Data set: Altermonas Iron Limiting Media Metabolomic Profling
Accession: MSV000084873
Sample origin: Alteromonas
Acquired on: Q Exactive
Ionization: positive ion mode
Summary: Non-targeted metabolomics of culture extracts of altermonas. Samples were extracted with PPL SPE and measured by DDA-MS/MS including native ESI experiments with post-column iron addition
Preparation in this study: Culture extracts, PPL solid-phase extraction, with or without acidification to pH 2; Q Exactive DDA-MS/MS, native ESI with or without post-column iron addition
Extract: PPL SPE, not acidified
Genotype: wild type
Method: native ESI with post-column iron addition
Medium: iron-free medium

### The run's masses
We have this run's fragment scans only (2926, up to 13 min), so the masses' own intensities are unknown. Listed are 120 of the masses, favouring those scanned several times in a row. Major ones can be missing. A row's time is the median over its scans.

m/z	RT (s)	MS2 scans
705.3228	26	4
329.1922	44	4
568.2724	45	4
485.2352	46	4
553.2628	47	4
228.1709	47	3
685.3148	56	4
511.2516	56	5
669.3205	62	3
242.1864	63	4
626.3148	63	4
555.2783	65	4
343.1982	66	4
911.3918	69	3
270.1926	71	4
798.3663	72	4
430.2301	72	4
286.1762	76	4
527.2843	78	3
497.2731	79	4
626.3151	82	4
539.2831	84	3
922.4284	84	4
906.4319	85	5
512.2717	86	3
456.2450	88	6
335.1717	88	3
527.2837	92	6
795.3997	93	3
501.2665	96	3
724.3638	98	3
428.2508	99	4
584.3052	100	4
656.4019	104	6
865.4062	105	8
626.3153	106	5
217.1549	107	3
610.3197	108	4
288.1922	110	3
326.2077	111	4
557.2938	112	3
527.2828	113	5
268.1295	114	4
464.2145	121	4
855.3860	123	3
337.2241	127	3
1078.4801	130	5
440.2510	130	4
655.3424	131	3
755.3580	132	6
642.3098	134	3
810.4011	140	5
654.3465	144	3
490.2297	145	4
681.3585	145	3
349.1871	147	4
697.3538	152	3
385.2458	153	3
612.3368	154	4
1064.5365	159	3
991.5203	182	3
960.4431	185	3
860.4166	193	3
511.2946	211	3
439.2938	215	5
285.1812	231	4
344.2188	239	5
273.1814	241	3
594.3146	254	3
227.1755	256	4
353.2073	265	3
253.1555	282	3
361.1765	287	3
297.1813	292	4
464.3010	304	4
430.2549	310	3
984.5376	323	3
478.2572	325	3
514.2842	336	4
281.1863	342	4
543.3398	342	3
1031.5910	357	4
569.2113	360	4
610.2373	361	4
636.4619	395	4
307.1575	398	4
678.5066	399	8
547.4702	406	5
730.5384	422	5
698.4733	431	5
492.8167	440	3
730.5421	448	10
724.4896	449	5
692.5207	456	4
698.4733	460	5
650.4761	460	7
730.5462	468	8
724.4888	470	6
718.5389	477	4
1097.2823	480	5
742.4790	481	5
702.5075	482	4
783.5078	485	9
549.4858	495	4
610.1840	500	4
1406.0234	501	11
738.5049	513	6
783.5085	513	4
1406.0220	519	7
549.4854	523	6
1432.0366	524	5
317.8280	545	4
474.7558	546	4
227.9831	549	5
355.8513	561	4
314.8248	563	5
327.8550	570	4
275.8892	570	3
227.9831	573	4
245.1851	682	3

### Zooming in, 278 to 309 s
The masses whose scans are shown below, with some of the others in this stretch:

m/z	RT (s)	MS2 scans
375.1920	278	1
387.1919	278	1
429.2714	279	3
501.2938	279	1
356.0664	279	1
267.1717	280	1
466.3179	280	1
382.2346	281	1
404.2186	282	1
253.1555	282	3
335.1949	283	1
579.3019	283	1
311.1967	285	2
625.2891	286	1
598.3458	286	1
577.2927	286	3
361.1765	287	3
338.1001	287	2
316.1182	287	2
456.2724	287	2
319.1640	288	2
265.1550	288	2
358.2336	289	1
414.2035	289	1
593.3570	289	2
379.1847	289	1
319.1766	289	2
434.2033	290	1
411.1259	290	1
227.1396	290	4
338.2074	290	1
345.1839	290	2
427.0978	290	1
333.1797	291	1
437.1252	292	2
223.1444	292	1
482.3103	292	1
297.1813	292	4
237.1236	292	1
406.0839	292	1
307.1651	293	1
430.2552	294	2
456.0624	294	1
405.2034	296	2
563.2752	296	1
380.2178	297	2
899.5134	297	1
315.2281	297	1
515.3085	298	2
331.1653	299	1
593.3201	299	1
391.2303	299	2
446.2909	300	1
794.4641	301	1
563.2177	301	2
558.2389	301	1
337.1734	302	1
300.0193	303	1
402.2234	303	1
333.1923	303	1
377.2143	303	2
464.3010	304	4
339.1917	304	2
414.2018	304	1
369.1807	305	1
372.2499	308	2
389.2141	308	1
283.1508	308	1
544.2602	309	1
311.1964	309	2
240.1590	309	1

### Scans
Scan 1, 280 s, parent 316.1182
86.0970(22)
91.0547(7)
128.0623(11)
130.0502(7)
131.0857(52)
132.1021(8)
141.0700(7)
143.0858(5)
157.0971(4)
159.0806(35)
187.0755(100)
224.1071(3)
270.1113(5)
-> Ion formula C17H18NO5+; adduct and structure open. Class: Carboxylic acids and derivatives.
Peaks: 86.0970 = C5H12N+ | 91.0547 = C7H7+ | 128.0623 = C10H8+• | 130.0502 = C5H8NO3+ | 131.0857 = C10H11+ | 141.0700 = C11H9+ | 143.0858 = C11H11+ | 159.0806 = C11H11O+ | 187.0755 = C12H11O2+

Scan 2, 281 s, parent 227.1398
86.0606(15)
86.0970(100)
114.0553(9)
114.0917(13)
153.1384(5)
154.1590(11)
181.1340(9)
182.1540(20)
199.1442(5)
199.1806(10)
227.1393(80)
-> Ion formula C11H19N2O3+; adduct and structure open.
Peaks: 86.0606 = C4H8NO+ | 86.0970 = C5H12N+ | 114.0553 = C5H8NO2+ | 114.0917 = C6H12NO+ | 153.1384 = C9H17N2+ | 181.1340 = C10H17N2O+ | 199.1442 = C10H19N2O2+ | 227.1393 = C11H19N2O3+ precursor

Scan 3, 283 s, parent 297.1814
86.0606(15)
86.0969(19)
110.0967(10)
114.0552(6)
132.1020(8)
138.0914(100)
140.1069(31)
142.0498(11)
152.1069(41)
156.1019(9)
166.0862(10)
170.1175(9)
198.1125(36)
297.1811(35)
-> Ion formula C15H25N2O4+; adduct and structure open.
Peaks: 86.0606 = C4H8NO+ | 86.0969 = C5H12N+ | 110.0967 = C7H12N+ | 114.0552 = C5H8NO2+ | 132.1020 = C6H14NO2+ | 138.0914 = C8H12NO+ | 140.1069 = C8H14NO+ | 142.0498 = C6H8NO3+ | 152.1069 = C9H14NO+ | 156.1019 = C8H14NO2+ | 166.0862 = C9H12NO2+ | 170.1175 = C9H16NO2+ | 198.1125 = C10H16NO3+ | 297.1811 = C15H25N2O4+ precursor

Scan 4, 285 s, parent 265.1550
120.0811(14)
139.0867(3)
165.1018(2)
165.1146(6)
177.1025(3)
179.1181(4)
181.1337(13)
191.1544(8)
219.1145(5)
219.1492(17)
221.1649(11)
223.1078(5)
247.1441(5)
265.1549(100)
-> Ion formula C14H21N2O3+; adduct and structure open.
Peaks: 120.0811 = C8H10N+ | 139.0867 = C7H11N2O+ | 165.1018 = C9H13N2O+ | 165.1146 = C10H15NO+• | 177.1025 = C10H13N2O+ | 179.1181 = C10H15N2O+ | 181.1337 = C10H17N2O+ | 191.1544 = C12H19N2+ | 219.1492 = C13H19N2O+ | 221.1649 = C13H21N2O+ | 223.1078 = C11H15N2O3+ | 247.1441 = C14H19N2O2+ | 265.1549 = C14H21N2O3+ precursor

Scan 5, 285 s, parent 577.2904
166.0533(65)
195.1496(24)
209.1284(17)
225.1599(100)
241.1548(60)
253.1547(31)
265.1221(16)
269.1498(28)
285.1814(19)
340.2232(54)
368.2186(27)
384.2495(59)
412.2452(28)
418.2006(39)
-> Unassigned.

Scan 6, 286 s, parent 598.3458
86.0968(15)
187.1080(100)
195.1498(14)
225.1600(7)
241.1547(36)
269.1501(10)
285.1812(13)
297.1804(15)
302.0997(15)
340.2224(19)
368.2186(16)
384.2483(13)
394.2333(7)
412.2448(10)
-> Small ions: 86.0968 C5H12N+.

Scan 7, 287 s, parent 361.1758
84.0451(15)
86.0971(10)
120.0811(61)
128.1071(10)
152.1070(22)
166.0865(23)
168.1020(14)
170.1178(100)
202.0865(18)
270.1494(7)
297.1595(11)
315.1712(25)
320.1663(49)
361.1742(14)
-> Ion C19H25N2O5+, likely [M+H]+ of C19H24N2O5; structure open. Class: Carboxylic acids and derivatives.
Peaks: 84.0451 = C4H6NO+ | 86.0971 = C5H12N+ | 120.0811 = C8H10N+ | 128.1071 = C7H14NO+ | 152.1070 = C9H14NO+ | 166.0865 = C9H12NO2+ | 168.1020 = C9H14NO2+ | 170.1178 = C9H16NO2+ | 202.0865 = C12H12NO2+ | 270.1494 = C17H20NO2+ | 297.1595 = C18H21N2O2+ | 315.1712 = C18H23N2O3+ | 361.1742 = C19H25N2O5+ precursor

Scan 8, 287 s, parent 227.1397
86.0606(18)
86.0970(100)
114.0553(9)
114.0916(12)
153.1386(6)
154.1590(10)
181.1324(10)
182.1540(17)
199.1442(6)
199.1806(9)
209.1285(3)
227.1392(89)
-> Ion formula C11H19N2O3+; adduct and structure open. Class: Carboxylic acids and derivatives.
Peaks: 86.0606 = C4H8NO+ | 86.0970 = C5H12N+ | 114.0553 = C5H8NO2+ | 114.0916 = C6H12NO+ | 153.1386 = C9H17N2+ | 199.1442 = C10H19N2O2+ | 227.1392 = C11H19N2O3+ precursor

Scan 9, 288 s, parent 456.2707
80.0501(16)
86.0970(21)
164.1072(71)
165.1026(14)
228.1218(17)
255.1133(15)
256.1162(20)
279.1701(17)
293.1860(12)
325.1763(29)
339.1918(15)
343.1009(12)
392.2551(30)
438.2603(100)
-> Best ion formula, uncertain: C22H38N3O7+. This scan alone may not settle the call.
Peaks: 80.0501 = C5H6N+ | 86.0970 = C5H12N+ | 164.1072 = C10H14NO+ | 165.1026 = C9H13N2O+ | 279.1701 = C15H23N2O3+ | 293.1860 = C16H25N2O3+ | 325.1763 = C16H25N2O5+ | 339.1918 = C17H27N2O5+ | 392.2551 = C21H34N3O4+ | 438.2603 = C22H36N3O6+

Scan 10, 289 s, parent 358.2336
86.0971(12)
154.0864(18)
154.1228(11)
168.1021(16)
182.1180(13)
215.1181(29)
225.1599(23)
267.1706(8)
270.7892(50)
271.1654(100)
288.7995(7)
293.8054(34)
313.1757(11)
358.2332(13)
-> Best ion formula, uncertain: C17H32N3O5+.
Peaks: 86.0971 = C5H12N+ | 154.0864 = C8H12NO2+ | 154.1228 = C9H16NO+ | 168.1021 = C9H14NO2+ | 182.1180 = C10H16NO2+ | 225.1599 = C12H21N2O2+ | 267.1706 = C14H23N2O3+ | 271.1654 = C13H23N2O4+ | 313.1757 = C15H25N2O5+ | 358.2332 = C17H32N3O5+ precursor

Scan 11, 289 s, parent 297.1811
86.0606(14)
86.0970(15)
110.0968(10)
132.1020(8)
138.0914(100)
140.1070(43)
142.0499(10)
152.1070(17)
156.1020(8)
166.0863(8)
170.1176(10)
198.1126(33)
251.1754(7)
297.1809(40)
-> Ion formula C15H25N2O4+; adduct and structure open.
Peaks: 86.0606 = C4H8NO+ | 86.0970 = C5H12N+ | 110.0968 = C7H12N+ | 132.1020 = C6H14NO2+ | 138.0914 = C8H12NO+ | 140.1070 = C8H14NO+ | 142.0499 = C6H8NO3+ | 152.1070 = C9H14NO+ | 156.1020 = C8H14NO2+ | 166.0863 = C9H12NO2+ | 170.1176 = C9H16NO2+ | 198.1126 = C10H16NO3+ | 251.1754 = C14H23N2O2+ | 297.1809 = C15H25N2O4+ precursor

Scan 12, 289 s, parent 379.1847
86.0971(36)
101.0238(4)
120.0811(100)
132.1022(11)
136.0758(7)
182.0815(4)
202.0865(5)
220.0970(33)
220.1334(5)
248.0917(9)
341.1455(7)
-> Ion C19H27N2O6+, likely [M+H]+ of C19H26N2O6; structure open. Class: Carboxylic acids and derivatives.
Peaks: 86.0971 = C5H12N+ | 120.0811 = C8H10N+ | 132.1022 = C6H14NO2+ | 136.0758 = C8H10NO+ | 202.0865 = C12H12NO2+ | 220.0970 = C12H14NO3+ | 220.1334 = C13H18NO2+ | 248.0917 = C13H14NO4+

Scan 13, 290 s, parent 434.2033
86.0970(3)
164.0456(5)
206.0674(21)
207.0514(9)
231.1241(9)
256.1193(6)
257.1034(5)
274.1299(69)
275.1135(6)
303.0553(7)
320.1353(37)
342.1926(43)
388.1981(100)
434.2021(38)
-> Losses from the precursor: CH2O2 to 388.1981.

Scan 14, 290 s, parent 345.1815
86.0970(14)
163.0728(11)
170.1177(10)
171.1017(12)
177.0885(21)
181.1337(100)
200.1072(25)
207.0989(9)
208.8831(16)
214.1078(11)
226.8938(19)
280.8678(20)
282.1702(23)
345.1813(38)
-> Small ions: 171.1017 C9H15O3+, 170.1177 C9H16NO2+, 86.0970 C5H12N+. Tentative formulas, best first: C19H25N2O4+, score 0.19.

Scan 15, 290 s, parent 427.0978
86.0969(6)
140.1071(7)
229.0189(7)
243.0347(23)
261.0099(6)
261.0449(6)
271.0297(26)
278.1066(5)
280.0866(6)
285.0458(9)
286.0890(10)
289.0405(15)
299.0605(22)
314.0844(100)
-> Small ions: 140.1071 C8H14NO+, 86.0969 C5H12N+.

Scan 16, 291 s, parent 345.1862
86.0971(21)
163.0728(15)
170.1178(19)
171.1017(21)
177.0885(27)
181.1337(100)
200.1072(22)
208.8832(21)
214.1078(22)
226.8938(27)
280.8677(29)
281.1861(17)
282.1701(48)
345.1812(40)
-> Small ions: 171.1017 C9H15O3+, 170.1178 C9H16NO2+, 86.0971 C5H12N+.

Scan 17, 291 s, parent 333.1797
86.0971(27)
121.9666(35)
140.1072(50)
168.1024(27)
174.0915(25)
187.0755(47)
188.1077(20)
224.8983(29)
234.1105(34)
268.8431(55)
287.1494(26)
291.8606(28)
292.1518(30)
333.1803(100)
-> Best ion formula, uncertain: C18H25N2O4+. This scan alone may not settle the call.
Peaks: 86.0971 = C5H12N+ | 140.1072 = C8H14NO+ | 168.1024 = C9H14NO2+ | 174.0915 = C11H12NO+ | 187.0755 = C12H11O2+ | 188.1077 = C12H14NO+ | 333.1803 = C18H25N2O4+ precursor

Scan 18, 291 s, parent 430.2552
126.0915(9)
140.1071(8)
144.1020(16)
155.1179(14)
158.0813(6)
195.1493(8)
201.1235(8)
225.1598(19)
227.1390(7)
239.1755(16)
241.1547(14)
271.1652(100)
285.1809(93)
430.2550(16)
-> Ion C20H36N3O7+, likely [M+H]+ of C20H35N3O7; structure open.
Peaks: 126.0915 = C7H12NO+ | 140.1071 = C8H14NO+ | 144.1020 = C7H14NO2+ | 155.1179 = C8H15N2O+ | 158.0813 = C7H12NO3+ | 195.1493 = C11H19N2O+ | 201.1235 = C9H17N2O3+ | 225.1598 = C12H21N2O2+ | 227.1390 = C11H19N2O3+ | 239.1755 = C13H23N2O2+ | 241.1547 = C12H21N2O3+ | 271.1652 = C13H23N2O4+ | 285.1809 = C14H25N2O4+ | 430.2550 = C20H36N3O7+ precursor

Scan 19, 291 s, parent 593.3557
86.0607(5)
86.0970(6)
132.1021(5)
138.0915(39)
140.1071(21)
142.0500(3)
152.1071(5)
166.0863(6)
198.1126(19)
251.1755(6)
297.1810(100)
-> The ion at 297.1810 would be the monomer if this is a proton-bound dimer. Small ions: 140.1071 C8H14NO+, 138.0915 C8H12NO+, 86.0970 C5H12N+, 86.0607 C4H8NO+. Tentative formulas, best first: C30H49N4O8+, score 0.38.

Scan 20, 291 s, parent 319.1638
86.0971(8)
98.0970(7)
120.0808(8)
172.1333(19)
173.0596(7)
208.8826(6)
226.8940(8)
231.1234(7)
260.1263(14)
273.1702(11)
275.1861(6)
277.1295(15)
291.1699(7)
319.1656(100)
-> Losses from the precursor: CO to 291.1699. Small ions: 172.1333 C9H18NO2+, 120.0808 C8H10N+, 98.0970 C6H12N+, 86.0971 C5H12N+.

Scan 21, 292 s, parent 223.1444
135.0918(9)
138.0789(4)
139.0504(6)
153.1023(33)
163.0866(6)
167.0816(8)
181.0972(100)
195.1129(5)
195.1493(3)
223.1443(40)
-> Ion formula C12H19N2O2+; adduct and structure open.
Peaks: 135.0918 = C8H11N2+ | 139.0504 = C6H7N2O2+ | 153.1023 = C8H13N2O+ | 163.0866 = C9H11N2O+ | 167.0816 = C8H11N2O2+ | 181.0972 = C9H13N2O2+ | 195.1129 = C10H15N2O2+ | 223.1443 = C12H19N2O2+ precursor

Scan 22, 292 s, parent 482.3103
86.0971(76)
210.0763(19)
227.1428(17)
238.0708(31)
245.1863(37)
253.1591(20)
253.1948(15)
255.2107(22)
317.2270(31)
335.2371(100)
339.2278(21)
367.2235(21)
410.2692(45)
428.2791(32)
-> Ion C26H44NO7+, likely [M+H]+ of C26H43NO7; structure open. Class: Steroids and steroid derivatives.
Peaks: 86.0971 = C5H12N+ | 210.0763 = C10H12NO4+ | 227.1428 = C16H19O+ | 238.0708 = C11H12NO5+ | 253.1591 = C18H21O+ | 253.1948 = C19H25+ | 255.2107 = C19H27+ | 317.2270 = C24H29+ | 335.2371 = C24H31O+ | 410.2692 = C26H36NO3+ | 428.2791 = C26H38NO4+

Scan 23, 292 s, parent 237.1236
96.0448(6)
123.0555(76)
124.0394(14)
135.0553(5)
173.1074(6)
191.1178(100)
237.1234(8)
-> Ion formula C12H17N2O3+; adduct and structure open. Class: Carboxylic acids and derivatives.
Peaks: 96.0448 = C5H6NO+ | 123.0555 = C6H7N2O+ | 124.0394 = C6H6NO2+ | 135.0553 = C7H7N2O+ | 173.1074 = C11H13N2+ | 191.1178 = C11H15N2O+ | 237.1234 = C12H17N2O3+ precursor

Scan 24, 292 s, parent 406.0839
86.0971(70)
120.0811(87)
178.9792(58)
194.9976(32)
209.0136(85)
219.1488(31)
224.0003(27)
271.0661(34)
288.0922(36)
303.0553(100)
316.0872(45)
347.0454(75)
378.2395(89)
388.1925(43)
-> Likely iron adduct ion: FeC17H22N2O6+.

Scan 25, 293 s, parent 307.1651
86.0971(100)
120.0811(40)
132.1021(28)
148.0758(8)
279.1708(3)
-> Ion C16H23N2O4+, likely [M+H]+ of C16H22N2O4; structure open. Class: Carboxylic acids and derivatives.
Peaks: 86.0971 = C5H12N+ | 120.0811 = C8H10N+ | 132.1021 = C6H14NO2+ | 148.0758 = C9H10NO+
Possible structures for C16H22N2O4 [M+H]+ (probability): 0.13 CC(C)CC(NC(=O)C(Cc1ccccc1)NC=O)C(=O)O (in silico) | 0.87 other

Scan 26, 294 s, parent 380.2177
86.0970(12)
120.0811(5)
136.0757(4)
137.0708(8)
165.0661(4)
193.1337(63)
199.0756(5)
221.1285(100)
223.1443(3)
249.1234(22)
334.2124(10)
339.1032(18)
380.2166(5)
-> Ion formula C19H30N3O5+; adduct and structure open.
Peaks: 86.0970 = C5H12N+ | 120.0811 = C8H10N+ | 136.0757 = C8H10NO+ | 137.0708 = C7H9N2O+ | 165.0661 = C8H9N2O2+ | 193.1337 = C11H17N2O+ | 199.0756 = C13H11O2+ | 221.1285 = C12H17N2O2+ | 249.1234 = C13H17N2O3+ | 334.2124 = C18H28N3O3+ | 380.2166 = C19H30N3O5+ precursor

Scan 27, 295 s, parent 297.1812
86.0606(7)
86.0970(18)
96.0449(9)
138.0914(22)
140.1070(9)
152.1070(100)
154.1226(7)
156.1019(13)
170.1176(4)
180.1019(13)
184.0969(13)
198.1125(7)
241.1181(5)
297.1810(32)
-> Ion formula C15H25N2O4+; adduct and structure open.
Peaks: 86.0606 = C4H8NO+ | 86.0970 = C5H12N+ | 96.0449 = C5H6NO+ | 138.0914 = C8H12NO+ | 140.1070 = C8H14NO+ | 152.1070 = C9H14NO+ | 154.1226 = C9H16NO+ | 156.1019 = C8H14NO2+ | 170.1176 = C9H16NO2+ | 180.1019 = C10H14NO2+ | 184.0969 = C9H14NO3+ | 198.1125 = C10H16NO3+ | 241.1181 = C11H17N2O4+ | 297.1810 = C15H25N2O4+ precursor

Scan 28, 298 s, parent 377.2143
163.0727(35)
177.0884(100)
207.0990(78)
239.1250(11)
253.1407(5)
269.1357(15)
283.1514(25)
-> Level 2: C14H28N6O6 | [M+H]+ | COCN(CO)c1nc(N(COC)COC)nc(N(COC)COC)n1.
Peaks: 163.0727 = C6H7N6+ | 177.0884 = C7H9N6+ | 207.0990 = C8H11N6O+ | 239.1250 = C8H19N2O6+ | 253.1407 = C9H21N2O6+ | 283.1514 = C11H19N6O3+

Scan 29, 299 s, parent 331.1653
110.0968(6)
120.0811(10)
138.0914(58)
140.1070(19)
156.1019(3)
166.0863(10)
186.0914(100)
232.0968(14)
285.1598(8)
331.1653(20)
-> Ion formula C18H23N2O4+; adduct and structure open. Class: Carboxylic acids and derivatives.
Peaks: 110.0968 = C7H12N+ | 120.0811 = C8H10N+ | 138.0914 = C8H12NO+ | 140.1070 = C8H14NO+ | 166.0863 = C9H12NO2+ | 186.0914 = C12H12NO+ | 232.0968 = C13H14NO3+ | 285.1598 = C17H21N2O2+ | 331.1653 = C18H23N2O4+ precursor

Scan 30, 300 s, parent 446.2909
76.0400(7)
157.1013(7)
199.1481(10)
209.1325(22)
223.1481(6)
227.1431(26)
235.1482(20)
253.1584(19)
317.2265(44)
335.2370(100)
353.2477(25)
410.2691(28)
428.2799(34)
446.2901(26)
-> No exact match. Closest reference: glycocholic acid, CC(CCC(=O)NCC(=O)O)C1CCC2C3C(O)CC4CC(O)CCC4(C)C3CC(O)C12C ([M+H-H2O]+ 448.3057), shifted by -2.0157 (-H2). Ion formula C26H40NO5+. The scaffold is a hypothesis.
Peaks: 76.0400 = C2H6NO2+ | 157.1013 = C12H13+ | 199.1481 = C15H19+ | 209.1325 = C16H17+ | 223.1481 = C17H19+ | 227.1431 = C16H19O+ | 235.1482 = C18H19+ | 253.1584 = C18H21O+ | 317.2265 = C24H29+ | 335.2370 = C24H31O+ | 353.2477 = C24H33O2+ | 410.2691 = C26H36NO3+ | 428.2799 = C26H38NO4+ | 446.2901 = C26H40NO5+ precursor

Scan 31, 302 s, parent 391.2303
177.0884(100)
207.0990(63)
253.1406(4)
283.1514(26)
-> Level 2: Hexa(methoxymethyl)melamine | C15H30N6O6 | [M+H]+ | COCN(COC)c1nc(N(COC)COC)nc(N(COC)COC)n1.
Peaks: 177.0884 = C7H9N6+ | 207.0990 = C8H11N6O+ | 253.1406 = C9H21N2O6+

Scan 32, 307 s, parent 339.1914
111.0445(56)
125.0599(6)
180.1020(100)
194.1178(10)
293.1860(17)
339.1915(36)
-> Ion C17H27N2O5+, likely [M+H]+ of C17H26N2O5; structure open. Class: Carboxylic acids and derivatives.
Peaks: 111.0445 = C6H7O2+ | 125.0599 = C7H9O2+ | 180.1020 = C10H14NO2+ | 194.1178 = C11H16NO2+ | 293.1860 = C16H25N2O3+ | 339.1915 = C17H27N2O5+ precursor

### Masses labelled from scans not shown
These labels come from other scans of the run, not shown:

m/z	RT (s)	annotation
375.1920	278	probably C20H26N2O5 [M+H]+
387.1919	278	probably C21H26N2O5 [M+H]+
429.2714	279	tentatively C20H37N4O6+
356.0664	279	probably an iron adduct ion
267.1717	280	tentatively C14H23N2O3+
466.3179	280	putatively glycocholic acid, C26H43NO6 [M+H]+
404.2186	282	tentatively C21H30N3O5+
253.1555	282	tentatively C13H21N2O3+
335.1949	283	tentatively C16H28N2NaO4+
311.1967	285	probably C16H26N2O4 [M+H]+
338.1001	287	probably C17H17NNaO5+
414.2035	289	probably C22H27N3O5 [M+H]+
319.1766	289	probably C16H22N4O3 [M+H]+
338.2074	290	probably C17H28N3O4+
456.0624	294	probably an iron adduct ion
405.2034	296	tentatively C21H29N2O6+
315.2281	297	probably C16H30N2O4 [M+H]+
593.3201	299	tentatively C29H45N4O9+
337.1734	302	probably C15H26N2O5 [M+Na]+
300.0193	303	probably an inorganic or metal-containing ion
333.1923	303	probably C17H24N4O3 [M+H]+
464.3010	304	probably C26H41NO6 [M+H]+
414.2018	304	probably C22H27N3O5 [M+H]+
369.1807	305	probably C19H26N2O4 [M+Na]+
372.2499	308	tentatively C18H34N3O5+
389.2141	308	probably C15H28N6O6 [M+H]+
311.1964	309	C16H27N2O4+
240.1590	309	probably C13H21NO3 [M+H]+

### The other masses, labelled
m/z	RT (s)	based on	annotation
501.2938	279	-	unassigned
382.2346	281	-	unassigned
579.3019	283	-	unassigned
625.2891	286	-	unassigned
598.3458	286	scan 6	unassigned
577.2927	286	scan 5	unassigned
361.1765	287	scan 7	probably C19H24N2O5 [M+H]+
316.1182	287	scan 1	C17H18NO5+
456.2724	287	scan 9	tentatively C22H38N3O7+
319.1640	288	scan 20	unassigned
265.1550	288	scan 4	C14H21N2O3+
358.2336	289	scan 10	tentatively C17H32N3O5+
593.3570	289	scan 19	unassigned
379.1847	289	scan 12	probably C19H26N2O6 [M+H]+
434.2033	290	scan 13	unassigned
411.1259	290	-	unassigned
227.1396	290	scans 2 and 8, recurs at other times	C11H19N2O3+ (perhaps background, or a peak's tail)
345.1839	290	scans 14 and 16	unassigned
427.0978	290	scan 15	unassigned
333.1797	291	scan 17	tentatively C18H25N2O4+
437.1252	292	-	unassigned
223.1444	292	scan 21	C12H19N2O2+
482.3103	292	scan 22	probably C26H43NO7 [M+H]+
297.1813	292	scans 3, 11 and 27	C15H25N2O4+
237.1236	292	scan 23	C12H17N2O3+
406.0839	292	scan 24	probably an iron adduct ion
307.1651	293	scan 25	probably C16H22N2O4 [M+H]+
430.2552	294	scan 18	probably C20H35N3O7 [M+H]+
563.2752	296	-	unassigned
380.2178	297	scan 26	C19H30N3O5+
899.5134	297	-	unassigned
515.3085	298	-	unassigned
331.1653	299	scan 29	C18H23N2O4+
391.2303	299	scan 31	putatively Hexa(methoxymethyl)melamine, C15H30N6O6 [M+H]+, usually a lab contaminant
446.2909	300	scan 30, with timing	probably [M+H-H2O]+ of the molecule that gives 464.3010 (C26H41NO6)
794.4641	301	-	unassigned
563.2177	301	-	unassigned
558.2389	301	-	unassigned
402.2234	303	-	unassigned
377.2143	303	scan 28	putatively COCN(CO)c1nc(N(COC)COC)nc(N(COC)COC)n1, C14H28N6O6 [M+H]+, usually a lab contaminant
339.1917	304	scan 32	probably C17H26N2O5 [M+H]+
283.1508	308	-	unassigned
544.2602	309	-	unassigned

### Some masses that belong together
- At 304 s, 2 masses probably come from one molecule, C26H41NO6: 464.3010 [M+H]+ and 446.2909 [M+H-H2O]+.